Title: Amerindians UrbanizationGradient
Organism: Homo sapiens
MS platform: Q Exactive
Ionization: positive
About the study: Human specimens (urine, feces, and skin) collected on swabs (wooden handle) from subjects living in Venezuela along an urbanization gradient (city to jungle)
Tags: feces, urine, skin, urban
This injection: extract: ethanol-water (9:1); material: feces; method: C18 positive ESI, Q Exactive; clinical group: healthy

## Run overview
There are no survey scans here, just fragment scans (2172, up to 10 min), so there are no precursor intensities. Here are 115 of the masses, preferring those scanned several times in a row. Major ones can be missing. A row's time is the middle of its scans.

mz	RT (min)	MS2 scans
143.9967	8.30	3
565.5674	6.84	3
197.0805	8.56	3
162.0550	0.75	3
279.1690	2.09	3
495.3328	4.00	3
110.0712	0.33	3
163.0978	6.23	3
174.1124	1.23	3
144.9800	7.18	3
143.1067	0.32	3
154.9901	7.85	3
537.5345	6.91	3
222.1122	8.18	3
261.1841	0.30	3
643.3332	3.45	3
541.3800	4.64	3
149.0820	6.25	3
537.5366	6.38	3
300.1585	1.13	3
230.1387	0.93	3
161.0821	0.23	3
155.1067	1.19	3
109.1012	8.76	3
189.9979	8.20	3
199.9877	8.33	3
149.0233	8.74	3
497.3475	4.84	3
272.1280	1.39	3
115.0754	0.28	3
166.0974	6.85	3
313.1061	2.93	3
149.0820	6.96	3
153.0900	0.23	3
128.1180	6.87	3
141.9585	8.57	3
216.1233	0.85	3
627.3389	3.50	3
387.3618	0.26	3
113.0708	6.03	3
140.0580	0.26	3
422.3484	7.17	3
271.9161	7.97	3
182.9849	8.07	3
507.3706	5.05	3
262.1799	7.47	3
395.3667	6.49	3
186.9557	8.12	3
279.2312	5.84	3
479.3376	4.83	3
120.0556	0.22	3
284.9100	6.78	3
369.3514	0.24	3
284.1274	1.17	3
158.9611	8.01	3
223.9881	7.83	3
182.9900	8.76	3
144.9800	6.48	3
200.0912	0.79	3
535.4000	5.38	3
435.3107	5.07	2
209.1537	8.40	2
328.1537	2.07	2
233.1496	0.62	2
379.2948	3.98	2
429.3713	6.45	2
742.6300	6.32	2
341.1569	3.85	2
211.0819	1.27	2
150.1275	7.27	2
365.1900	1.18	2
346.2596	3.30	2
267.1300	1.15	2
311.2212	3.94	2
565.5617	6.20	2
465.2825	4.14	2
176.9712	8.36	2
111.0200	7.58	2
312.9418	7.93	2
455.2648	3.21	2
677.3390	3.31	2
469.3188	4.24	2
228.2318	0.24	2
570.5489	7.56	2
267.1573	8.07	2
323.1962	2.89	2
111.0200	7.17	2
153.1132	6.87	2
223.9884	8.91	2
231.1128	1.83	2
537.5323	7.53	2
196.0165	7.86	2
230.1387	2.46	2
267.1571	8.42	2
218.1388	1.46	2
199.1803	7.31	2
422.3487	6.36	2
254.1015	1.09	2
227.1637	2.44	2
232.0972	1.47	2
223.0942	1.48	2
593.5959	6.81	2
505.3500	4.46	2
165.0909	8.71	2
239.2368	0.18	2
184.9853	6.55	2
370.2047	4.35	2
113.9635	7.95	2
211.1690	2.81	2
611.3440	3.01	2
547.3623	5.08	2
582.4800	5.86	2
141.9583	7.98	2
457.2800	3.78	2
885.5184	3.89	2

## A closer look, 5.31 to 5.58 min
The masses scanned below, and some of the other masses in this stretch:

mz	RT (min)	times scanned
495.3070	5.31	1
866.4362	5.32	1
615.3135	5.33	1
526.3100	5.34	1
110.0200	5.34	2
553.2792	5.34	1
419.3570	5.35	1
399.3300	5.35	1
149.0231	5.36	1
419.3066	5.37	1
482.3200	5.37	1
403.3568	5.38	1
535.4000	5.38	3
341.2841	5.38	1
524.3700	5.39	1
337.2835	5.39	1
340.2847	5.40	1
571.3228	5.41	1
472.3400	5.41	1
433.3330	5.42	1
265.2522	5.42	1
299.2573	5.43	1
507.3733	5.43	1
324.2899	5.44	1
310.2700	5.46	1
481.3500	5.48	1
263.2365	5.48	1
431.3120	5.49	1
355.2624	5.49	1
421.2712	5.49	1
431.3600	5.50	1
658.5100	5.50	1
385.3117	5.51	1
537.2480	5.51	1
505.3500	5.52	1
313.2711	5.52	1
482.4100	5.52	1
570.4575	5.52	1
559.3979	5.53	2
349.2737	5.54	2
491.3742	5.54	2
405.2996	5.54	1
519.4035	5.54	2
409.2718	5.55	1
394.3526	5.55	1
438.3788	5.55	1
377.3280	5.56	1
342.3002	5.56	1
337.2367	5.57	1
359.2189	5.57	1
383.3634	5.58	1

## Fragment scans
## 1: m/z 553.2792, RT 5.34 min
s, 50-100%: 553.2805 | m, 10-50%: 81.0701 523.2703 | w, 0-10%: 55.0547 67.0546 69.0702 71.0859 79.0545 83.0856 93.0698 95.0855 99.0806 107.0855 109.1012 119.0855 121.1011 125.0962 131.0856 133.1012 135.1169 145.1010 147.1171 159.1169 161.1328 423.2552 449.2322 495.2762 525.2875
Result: Losses from the precursor: CH2O to 523.2703. Tentative formulas, best first: C32H41O8+ 0.81. Assuming C32H41O8+: assigned ions: 523.2703 C31H39O7+, 495.2762 C30H39O6+, 449.2322 C28H33O5+, 161.1328 C12H17+, 159.1169 C12H15+, 147.1171 C11H15+, 145.1010 C11H13+, 135.1169 C10H15+, 133.1012 C10H13+, 131.0856 C10H11+, 125.0962 C8H13O+, 121.1011 C9H13+, 119.0855 C9H11+, 109.1012 C8H13+, 107.0855 C8H11+, 99.0806 C6H11O+, 95.0855 C7H11+, 93.0698 C7H9+, 83.0856 C6H11+, 81.0701 C6H9+, 79.0545 C6H7+, 71.0859 C5H11+, 69.0702 C5H9+, 67.0546 C5H7+, 55.0547 C4H7+.

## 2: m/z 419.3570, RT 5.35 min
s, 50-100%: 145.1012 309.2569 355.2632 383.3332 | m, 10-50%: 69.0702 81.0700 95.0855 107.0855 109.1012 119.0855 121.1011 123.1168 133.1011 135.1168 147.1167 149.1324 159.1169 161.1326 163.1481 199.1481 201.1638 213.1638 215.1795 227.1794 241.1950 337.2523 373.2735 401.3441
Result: Fragments with one fitting formula: 163.1481 C12H19+, 161.1326 C12H17+, 159.1169 C12H15+, 149.1324 C11H17+, 147.1167 C11H15+, 145.1012 C11H13+, 135.1168 C10H15+, 133.1011 C10H13+, 123.1168 C9H15+, 121.1011 C9H13+, 119.0855 C9H11+, 109.1012 C8H13+, 107.0855 C8H11+, 95.0855 C7H11+, 81.0700 C6H9+, 69.0702 C5H9+.

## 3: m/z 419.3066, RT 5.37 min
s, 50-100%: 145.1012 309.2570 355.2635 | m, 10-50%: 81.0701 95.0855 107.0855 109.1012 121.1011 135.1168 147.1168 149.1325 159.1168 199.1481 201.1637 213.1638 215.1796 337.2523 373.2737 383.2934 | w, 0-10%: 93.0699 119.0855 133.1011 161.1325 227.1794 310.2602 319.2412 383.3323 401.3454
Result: Fragments with one fitting formula: 161.1325 C12H17+, 159.1168 C12H15+, 149.1325 C11H17+, 147.1168 C11H15+, 145.1012 C11H13+, 135.1168 C10H15+, 133.1011 C10H13+, 121.1011 C9H13+, 119.0855 C9H11+, 109.1012 C8H13+, 107.0855 C8H11+, 95.0855 C7H11+, 93.0699 C7H9+, 81.0701 C6H9+. Tentative formulas, best first: C26H44O2P+ 0.21.

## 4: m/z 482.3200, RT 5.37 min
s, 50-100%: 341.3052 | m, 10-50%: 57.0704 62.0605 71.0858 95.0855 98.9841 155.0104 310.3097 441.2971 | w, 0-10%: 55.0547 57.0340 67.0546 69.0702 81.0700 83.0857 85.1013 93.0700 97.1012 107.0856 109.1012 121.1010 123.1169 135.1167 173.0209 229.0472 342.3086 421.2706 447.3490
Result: Fragments with one fitting formula: 109.1012 C8H13+, 97.1012 C7H13+, 95.0855 C7H11+, 85.1013 C6H13+, 83.0857 C6H11+, 81.0700 C6H9+, 71.0858 C5H11+, 69.0702 C5H9+, 67.0546 C5H7+, 62.0605 C2H8NO+, 57.0704 C4H9+.

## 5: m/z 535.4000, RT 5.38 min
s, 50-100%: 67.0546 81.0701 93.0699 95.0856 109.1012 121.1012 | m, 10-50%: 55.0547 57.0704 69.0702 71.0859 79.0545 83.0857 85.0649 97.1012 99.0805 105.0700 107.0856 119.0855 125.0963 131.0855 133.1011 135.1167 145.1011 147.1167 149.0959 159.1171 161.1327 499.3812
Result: Ion C32H55O6+, likely [M+H]+ of C32H54O6; structure open. Confidence 0.73.
Fragment ions:
55.0547 C4H7+
57.0704 C4H9+
67.0546 C5H7+
69.0702 C5H9+
71.0859 C5H11+
79.0545 C6H7+
81.0701 C6H9+
83.0857 C6H11+
85.0649 C5H9O+
93.0699 C7H9+
95.0856 C7H11+
97.1012 C7H13+
99.0805 C6H11O+
105.0700 C8H9+
107.0856 C8H11+
109.1012 C8H13+
119.0855 C9H11+
121.1012 C9H13+
125.0963 C8H13O+
131.0855 C10H11+
133.1011 C10H13+
135.1167 C10H15+
145.1011 C11H13+
147.1167 C11H15+
149.0959 C10H13O+
159.1171 C12H15+
161.1327 C12H17+
Chance of each structure for C32H54O6 [M+H]+:
C=CC=CC(C)C1OC(=O)CCC=CC(C)C(O)CC(O)C=CC(C)C(O)C(C)CC(C)CCC(O)C1C: 0.21
C=CC=CC(C)C(O)C(C)C1CCC(C)CC(C)C(O)C(C)C=CC(O)CC(O)C(C)C=CCCC(=O)O1: 0.03
none of these: 0.76

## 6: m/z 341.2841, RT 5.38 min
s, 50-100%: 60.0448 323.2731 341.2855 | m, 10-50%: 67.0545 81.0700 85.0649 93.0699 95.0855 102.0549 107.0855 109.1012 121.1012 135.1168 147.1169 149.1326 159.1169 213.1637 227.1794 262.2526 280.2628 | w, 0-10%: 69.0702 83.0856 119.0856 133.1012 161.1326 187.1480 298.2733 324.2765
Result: Ion formula C24H37O+; adduct and structure open. Confidence 1.00.
Fragment ions:
67.0545 C5H7+
69.0702 C5H9+
81.0700 C6H9+
83.0856 C6H11+
85.0649 C5H9O+
93.0699 C7H9+
95.0855 C7H11+
107.0855 C8H11+
109.1012 C8H13+
119.0856 C9H11+
121.1012 C9H13+
133.1012 C10H13+
135.1168 C10H15+
147.1169 C11H15+
149.1326 C11H17+
159.1169 C12H15+
161.1326 C12H17+
187.1480 C14H19+
213.1637 C16H21+
227.1794 C17H23+
323.2731 C24H35+
341.2855 C24H37O+ precursor

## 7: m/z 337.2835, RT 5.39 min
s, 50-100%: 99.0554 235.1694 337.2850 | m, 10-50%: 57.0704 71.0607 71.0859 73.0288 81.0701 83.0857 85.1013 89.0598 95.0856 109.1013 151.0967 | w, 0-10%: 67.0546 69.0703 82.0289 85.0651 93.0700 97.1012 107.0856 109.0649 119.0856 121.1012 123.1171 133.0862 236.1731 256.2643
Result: Fragments with one fitting formula: 123.1171 C9H15+, 109.1013 C8H13+, 99.0554 C4H7N2O+, 97.1012 C7H13+, 95.0856 C7H11+, 93.0700 C7H9+, 89.0598 C4H9O2+, 85.1013 C6H13+, 83.0857 C6H11+, 82.0289 C4H4NO+, 81.0701 C6H9+, 73.0288 C3H5O2+, 71.0859 C5H11+, 71.0607 C3H7N2+, 69.0703 C5H9+, 67.0546 C5H7+, 57.0704 C4H9+. Tentative formulas, best first: C20H37N2O2+ 0.23.

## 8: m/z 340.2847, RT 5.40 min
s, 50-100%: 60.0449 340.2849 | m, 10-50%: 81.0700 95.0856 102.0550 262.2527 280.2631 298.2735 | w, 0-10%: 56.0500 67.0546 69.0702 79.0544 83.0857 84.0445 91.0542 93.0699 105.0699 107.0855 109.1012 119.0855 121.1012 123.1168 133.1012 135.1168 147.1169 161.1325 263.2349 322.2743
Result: A weak lead: Cer 20:2;O2, C20H37NO3, [M+H]+. Confidence 0.58.
Fragment ions:
56.0500 C3H6N+
60.0449 C2H6NO+
67.0546 C5H7+
69.0702 C5H9+
81.0700 C6H9+
83.0857 C6H11+
84.0445 C4H6NO+
91.0542 C7H7+
93.0699 C7H9+
95.0856 C7H11+
102.0550 C4H8NO2+
105.0699 C8H9+
107.0855 C8H11+
109.1012 C8H13+
119.0855 C9H11+
121.1012 C9H13+
123.1168 C9H15+
133.1012 C10H13+
135.1168 C10H15+
147.1169 C11H15+
161.1325 C12H17+
262.2527 C18H32N+
280.2631 C18H34NO+
298.2735 C18H36NO2+
322.2743 C20H36NO2+
340.2849 C20H38NO3+ precursor

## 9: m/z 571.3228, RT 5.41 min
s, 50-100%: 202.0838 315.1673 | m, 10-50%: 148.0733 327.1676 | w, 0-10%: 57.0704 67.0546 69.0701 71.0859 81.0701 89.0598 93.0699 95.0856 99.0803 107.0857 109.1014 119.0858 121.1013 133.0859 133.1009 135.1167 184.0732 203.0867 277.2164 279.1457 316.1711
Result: Fragments with one fitting formula: 95.0856 C7H11+, 81.0701 C6H9+.

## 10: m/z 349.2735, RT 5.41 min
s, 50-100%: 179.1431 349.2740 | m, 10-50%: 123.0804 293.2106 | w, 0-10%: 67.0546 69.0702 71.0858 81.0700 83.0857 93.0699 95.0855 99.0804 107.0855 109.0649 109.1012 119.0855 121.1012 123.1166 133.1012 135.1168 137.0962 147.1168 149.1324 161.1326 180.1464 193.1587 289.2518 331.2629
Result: Tentatively 12,15-Epoxy-13,14-dimethyleicosa-10,12,14-trienoic acid, CCCCCc1oc(C=CCCCCCCCCC(=O)O)c(C)c1C or a related isomer (C22H36O3, [M+H]+). Confidence 0.54.
Fragment ions:
69.0702 C5H9+
81.0700 C6H9+
95.0855 C7H11+
107.0855 C8H11+
109.0649 C7H9O+
121.1012 C9H13+
123.0804 C8H11O+
179.1431 C12H19O+
293.2106 C18H29O3+
331.2629 C22H35O2+
349.2740 C22H37O3+ precursor

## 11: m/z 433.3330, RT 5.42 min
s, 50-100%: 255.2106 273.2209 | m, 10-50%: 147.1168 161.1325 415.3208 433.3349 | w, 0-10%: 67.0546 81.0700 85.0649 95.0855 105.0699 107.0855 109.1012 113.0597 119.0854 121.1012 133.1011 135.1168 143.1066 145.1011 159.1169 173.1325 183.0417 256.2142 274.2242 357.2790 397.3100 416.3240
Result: Tentatively Barbourgenin, CC1C2C(CC3C4CCC5CC(O)CCC5(C)C4CCC32C)OC12CCC(CO)CO2 or a related isomer (C27H44O4, [M+H]+). Confidence 0.50.
Fragment ions:
85.0649 C5H9O+
95.0855 C7H11+
113.0597 C6H9O2+
121.1012 C9H13+
145.1011 C11H13+
147.1168 C11H15+
159.1169 C12H15+
161.1325 C12H17+
173.1325 C13H17+
255.2106 C19H27+
273.2209 C19H29O+
357.2790 C24H37O2+
415.3208 C27H43O3+
433.3349 C27H45O4+ precursor

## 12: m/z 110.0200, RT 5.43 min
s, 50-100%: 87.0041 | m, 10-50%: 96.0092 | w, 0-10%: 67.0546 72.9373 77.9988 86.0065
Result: Reads as inorganic or metal-containing ion. This scan alone may not settle the call. Confidence 0.90.

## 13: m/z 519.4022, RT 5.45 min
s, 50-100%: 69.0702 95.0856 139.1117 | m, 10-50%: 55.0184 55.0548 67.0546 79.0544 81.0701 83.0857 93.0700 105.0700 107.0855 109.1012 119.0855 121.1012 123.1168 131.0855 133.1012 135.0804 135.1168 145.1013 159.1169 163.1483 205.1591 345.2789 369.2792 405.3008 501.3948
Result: Ion C32H55O5+, likely [M+H]+ of C32H54O5; structure open. Confidence 0.74.
Fragment ions:
55.0184 C3H3O+
55.0548 C4H7+
67.0546 C5H7+
69.0702 C5H9+
79.0544 C6H7+
81.0701 C6H9+
83.0857 C6H11+
93.0700 C7H9+
95.0856 C7H11+
105.0700 C8H9+
107.0855 C8H11+
109.1012 C8H13+
119.0855 C9H11+
121.1012 C9H13+
123.1168 C9H15+
131.0855 C10H11+
133.1012 C10H13+
135.0804 C9H11O+
135.1168 C10H15+
139.1117 C9H15O+
145.1013 C11H13+
159.1169 C12H15+
163.1483 C12H19+
205.1591 C14H21O+
345.2789 C23H37O2+
405.3008 C25H41O4+
501.3948 C32H53O4+

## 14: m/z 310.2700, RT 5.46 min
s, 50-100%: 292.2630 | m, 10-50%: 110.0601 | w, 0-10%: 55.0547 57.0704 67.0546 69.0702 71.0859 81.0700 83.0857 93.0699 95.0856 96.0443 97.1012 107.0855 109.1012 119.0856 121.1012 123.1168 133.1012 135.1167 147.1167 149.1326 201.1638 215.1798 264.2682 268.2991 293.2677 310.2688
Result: Fragments with one fitting formula: 110.0601 C6H8NO+, 109.1012 C8H13+, 95.0856 C7H11+, 83.0857 C6H11+, 81.0700 C6H9+, 69.0702 C5H9+.

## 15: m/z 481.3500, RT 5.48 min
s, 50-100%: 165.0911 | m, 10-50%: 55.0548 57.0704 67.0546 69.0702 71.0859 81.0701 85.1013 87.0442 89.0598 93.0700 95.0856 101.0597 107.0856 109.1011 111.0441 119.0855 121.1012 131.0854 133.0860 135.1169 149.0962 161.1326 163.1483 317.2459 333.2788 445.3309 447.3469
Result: Ion formula probably C28H49O6+. This scan alone may not settle the call. Confidence 0.67.
Fragment ions:
55.0548 C4H7+
57.0704 C4H9+
67.0546 C5H7+
69.0702 C5H9+
71.0859 C5H11+
81.0701 C6H9+
85.1013 C6H13+
87.0442 C4H7O2+
93.0700 C7H9+
95.0856 C7H11+
101.0597 C5H9O2+
107.0856 C8H11+
109.1011 C8H13+
111.0441 C6H7O2+
119.0855 C9H11+
121.1012 C9H13+
131.0854 C10H11+
135.1169 C10H15+
149.0962 C10H13O+
161.1326 C12H17+
163.1483 C12H19+
165.0911 C10H13O2+
333.2788 C22H37O2+
445.3309 C28H45O4+

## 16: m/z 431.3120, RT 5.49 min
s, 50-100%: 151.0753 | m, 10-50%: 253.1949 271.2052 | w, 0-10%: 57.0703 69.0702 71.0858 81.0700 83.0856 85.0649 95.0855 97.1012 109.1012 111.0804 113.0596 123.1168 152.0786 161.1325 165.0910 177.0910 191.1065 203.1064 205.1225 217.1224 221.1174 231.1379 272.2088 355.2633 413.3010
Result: Ion formula probably C25H44NaO4+. Another ion of the same compound would help confirm this. Confidence 0.86.
Fragment ions:
69.0702 C5H9+
81.0700 C6H9+
83.0856 C6H11+
95.0855 C7H11+
97.1012 C7H13+
109.1012 C8H13+
151.0753 C9H11O2+
161.1325 C12H17+
177.0910 C11H13O2+
191.1065 C12H15O2+
203.1064 C13H15O2+
205.1225 C13H17O2+
217.1224 C14H17O2+
221.1174 C13H17O3+
231.1379 C15H19O2+
413.3010 C25H42NaO3+

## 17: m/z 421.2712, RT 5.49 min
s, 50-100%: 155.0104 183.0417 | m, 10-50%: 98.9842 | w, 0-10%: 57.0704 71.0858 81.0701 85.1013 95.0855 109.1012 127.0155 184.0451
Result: Ion formula probably C21H42O6P+. Confidence 0.58.
Fragment ions:
98.9842 H4O4P+
155.0104 C3H8O5P+
183.0417 C5H12O5P+

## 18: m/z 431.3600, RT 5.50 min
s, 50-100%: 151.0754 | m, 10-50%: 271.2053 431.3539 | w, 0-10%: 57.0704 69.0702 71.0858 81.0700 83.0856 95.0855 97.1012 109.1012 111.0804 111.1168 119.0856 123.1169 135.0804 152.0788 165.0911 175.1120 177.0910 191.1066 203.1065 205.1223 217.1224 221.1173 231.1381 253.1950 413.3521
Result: Fragments with one fitting formula: 95.0855 C7H11+, 83.0856 C6H11+, 69.0702 C5H9+.

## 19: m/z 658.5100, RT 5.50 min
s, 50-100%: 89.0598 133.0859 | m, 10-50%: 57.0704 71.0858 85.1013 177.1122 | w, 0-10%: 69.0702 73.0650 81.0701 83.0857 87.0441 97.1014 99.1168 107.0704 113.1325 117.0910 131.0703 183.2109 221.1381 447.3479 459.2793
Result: Tentatively C13-Alcohol-10-ethoxylate, CCCCCCCCCCCCCOCCOCCOCCOCCOCCOCCOCCOCCOCCOCCO or a related isomer (C33H68O11, [M+NH4]+). Confidence 0.53. Likely class: Organooxygen compounds.
Fragment ions:
57.0704 C4H9+
71.0858 C5H11+
73.0650 C4H9O+
85.1013 C6H13+
87.0441 C4H7O2+
89.0598 C4H9O2+
117.0910 C6H13O2+
133.0859 C6H13O3+
177.1122 C8H17O4+
Chance of each structure for C33H68O11 [M+NH4]+:
C13-Alcohol-10-ethoxylate, CCCCCCCCCCCCCOCCOCCOCCOCCOCCOCCOCCOCCOCCOCCO: 0.38
CC(C)CCCCCCCCCCOCCOCCOCCOCCOCCOCCOCCOCCOCCOCCO: 0.04
none of these: 0.58

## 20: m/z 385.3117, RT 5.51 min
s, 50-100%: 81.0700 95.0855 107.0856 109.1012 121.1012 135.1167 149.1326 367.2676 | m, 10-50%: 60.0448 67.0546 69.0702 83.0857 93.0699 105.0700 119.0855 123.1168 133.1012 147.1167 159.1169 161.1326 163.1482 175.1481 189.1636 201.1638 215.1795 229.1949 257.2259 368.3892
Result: Tentatively CCOC(=O)CCC(C)C1CCC2C3CC(O)C4CC(O)CCC4(C)C3CCC12C or a related isomer (C26H44O4, [M+H-2H2O]+). Confidence 0.51. Likely class: Steroids and steroid derivatives.
Fragment ions:
67.0546 C5H7+
69.0702 C5H9+
81.0700 C6H9+
83.0857 C6H11+
93.0699 C7H9+
95.0855 C7H11+
105.0700 C8H9+
107.0856 C8H11+
109.1012 C8H13+
119.0855 C9H11+
121.1012 C9H13+
123.1168 C9H15+
133.1012 C10H13+
135.1167 C10H15+
147.1167 C11H15+
149.1326 C11H17+
159.1169 C12H15+
161.1326 C12H17+
163.1482 C12H19+
175.1481 C13H19+
189.1636 C14H21+
201.1638 C15H21+
215.1795 C16H23+
229.1949 C17H25+
257.2259 C19H29+
Chance of each structure for C26H44O4 [M+H-2H2O]+:
CCOC(=O)CCC(C)C1CCC2C3CC(O)C4CC(O)CCC4(C)C3CCC12C: 0.33
CCOC(=O)CCC(C)C1CCC2C3C(O)CC4CC(O)CCC4(C)C3CCC12C: 0.16
CCOC(=O)CCC(C)C1CCC2C3CCC4CC(O)CCC4(C)C3CC(O)C12C: 0.06
CCOC1CCC2(C)C(C1)CC(O)C1C2CCC2(C)C(C(C)CCC(=O)O)CCC12: 0.04
none of these: 0.41

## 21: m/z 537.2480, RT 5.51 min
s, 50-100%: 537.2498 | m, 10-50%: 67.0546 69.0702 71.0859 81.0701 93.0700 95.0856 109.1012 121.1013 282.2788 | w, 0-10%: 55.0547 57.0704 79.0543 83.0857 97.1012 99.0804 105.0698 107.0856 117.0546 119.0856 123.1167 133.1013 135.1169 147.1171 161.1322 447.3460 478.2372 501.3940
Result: Tentative formulas, best first: C31H37O8+ 0.59. Assuming C31H37O8+: assigned product ions: 161.1322 C12H17+, 147.1171 C11H15+, 135.1169 C10H15+, 133.1013 C10H13+, 123.1167 C9H15+, 121.1013 C9H13+, 119.0856 C9H11+, 117.0546 C5H9O3+, 109.1012 C8H13+, 107.0856 C8H11+, 105.0698 C8H9+, 99.0804 C6H11O+, 97.1012 C7H13+, 95.0856 C7H11+, 93.0700 C7H9+, 83.0857 C6H11+, 81.0701 C6H9+, 79.0543 C6H7+, 71.0859 C5H11+, 69.0702 C5H9+, 67.0546 C5H7+, 57.0704 C4H9+, 55.0547 C4H7+.

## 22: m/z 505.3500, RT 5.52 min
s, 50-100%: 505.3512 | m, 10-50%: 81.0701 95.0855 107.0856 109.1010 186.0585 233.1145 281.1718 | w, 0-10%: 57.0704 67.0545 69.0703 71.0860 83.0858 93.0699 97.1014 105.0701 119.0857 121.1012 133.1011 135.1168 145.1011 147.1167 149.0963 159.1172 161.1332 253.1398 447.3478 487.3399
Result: Ion C28H50NaO6+, likely [M+Na]+ of C28H50O6; structure open. Confidence 0.78.
Fragment ions:
57.0704 C4H9+
67.0545 C5H7+
69.0703 C5H9+
71.0860 C5H11+
81.0701 C6H9+
83.0858 C6H11+
93.0699 C7H9+
95.0855 C7H11+
97.1014 C7H13+
105.0701 C8H9+
107.0856 C8H11+
109.1010 C8H13+
119.0857 C9H11+
121.1012 C9H13+
133.1011 C10H13+
135.1168 C10H15+
145.1011 C11H13+
147.1167 C11H15+
149.0963 C10H13O+
159.1172 C12H15+
161.1332 C12H17+
233.1145 C12H18NaO3+
281.1718 C14H26NaO4+
447.3478 C28H47O4+
487.3399 C28H48NaO5+
505.3512 C28H50NaO6+ precursor

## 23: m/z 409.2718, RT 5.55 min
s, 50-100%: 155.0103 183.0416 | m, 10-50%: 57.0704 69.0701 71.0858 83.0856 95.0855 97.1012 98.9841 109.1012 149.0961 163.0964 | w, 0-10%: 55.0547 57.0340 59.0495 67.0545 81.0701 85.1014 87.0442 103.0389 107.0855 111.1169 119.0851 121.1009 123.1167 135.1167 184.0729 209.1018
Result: Ion formula probably C20H42O6P+. Confidence 0.82.
Fragment ions:
55.0547 C4H7+
57.0340 C3H5O+
57.0704 C4H9+
67.0545 C5H7+
69.0701 C5H9+
71.0858 C5H11+
81.0701 C6H9+
83.0856 C6H11+
85.1014 C6H13+
87.0442 C4H7O2+
95.0855 C7H11+
97.1012 C7H13+
98.9841 H4O4P+
103.0389 C4H7O3+
109.1012 C8H13+
111.1169 C8H15+
121.1009 C9H13+
123.1167 C9H15+
135.1167 C10H15+
149.0961 C10H13O+
155.0103 C3H8O5P+
183.0416 C5H12O5P+

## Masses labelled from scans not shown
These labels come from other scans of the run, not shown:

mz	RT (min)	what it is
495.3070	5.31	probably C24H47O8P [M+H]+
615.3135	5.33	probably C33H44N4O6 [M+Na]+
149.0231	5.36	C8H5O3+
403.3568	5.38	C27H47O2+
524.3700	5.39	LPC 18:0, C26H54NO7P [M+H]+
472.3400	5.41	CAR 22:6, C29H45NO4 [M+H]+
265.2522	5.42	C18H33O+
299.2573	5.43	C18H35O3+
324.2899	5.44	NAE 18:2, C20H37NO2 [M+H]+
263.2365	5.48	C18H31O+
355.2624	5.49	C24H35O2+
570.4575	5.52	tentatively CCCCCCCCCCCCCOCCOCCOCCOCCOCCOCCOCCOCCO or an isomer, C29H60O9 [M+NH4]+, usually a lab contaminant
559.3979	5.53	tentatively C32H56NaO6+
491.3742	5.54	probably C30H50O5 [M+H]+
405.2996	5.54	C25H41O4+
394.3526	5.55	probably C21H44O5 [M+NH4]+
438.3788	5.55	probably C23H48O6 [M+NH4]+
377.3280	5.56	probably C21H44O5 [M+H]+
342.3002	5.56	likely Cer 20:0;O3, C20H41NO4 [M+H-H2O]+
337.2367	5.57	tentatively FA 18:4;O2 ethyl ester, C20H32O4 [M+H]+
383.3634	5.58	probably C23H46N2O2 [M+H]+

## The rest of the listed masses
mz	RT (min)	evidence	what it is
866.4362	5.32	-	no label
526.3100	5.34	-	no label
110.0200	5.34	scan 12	probably an inorganic or metal-containing ion
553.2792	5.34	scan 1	no label
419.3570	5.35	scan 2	no label
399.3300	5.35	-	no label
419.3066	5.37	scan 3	no label
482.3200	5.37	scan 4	no label
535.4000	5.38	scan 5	probably C32H54O6 [M+H]+
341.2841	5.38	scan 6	C24H37O+
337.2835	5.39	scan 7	no label
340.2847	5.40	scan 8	tentatively Cer 20:2;O2, C20H37NO3 [M+H]+
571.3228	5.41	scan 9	no label
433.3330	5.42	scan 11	tentatively Barbourgenin or an isomer, C27H44O4 [M+H]+
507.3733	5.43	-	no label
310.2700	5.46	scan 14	no label
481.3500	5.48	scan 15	tentatively C28H49O6+
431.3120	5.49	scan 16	tentatively C25H44NaO4+
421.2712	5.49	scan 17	tentatively C21H42O6P+
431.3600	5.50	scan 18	no label
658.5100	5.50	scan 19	tentatively C13-Alcohol-10-ethoxylate or an isomer, C33H68O11 [M+NH4]+, usually a lab contaminant
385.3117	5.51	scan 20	tentatively CCOC(=O)CCC(C)C1CCC2C3CC(O)C4CC(O)CCC4(C)C3CCC12C or an isomer, C26H44O4 [M+H-2H2O]+
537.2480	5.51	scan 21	no label
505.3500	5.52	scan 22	probably C28H50O6 [M+Na]+
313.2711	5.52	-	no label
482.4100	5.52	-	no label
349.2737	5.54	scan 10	tentatively 12,15-Epoxy-13,14-dimethyleicosa-10,12,14-trienoic acid or an isomer, C22H36O3 [M+H]+
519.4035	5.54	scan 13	probably C32H54O5 [M+H]+
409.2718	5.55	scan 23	tentatively C20H42O6P+
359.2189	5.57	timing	probably [M+Na]+ of the molecule that gives 337.2367 (tentatively FA 18:4;O2 ethyl ester)

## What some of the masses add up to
- At 5.57 min, 2 masses probably come from one molecule, tentatively FA 18:4;O2 ethyl ester (C20H32O4): 337.2367 [M+H]+ and 359.2189 [M+Na]+.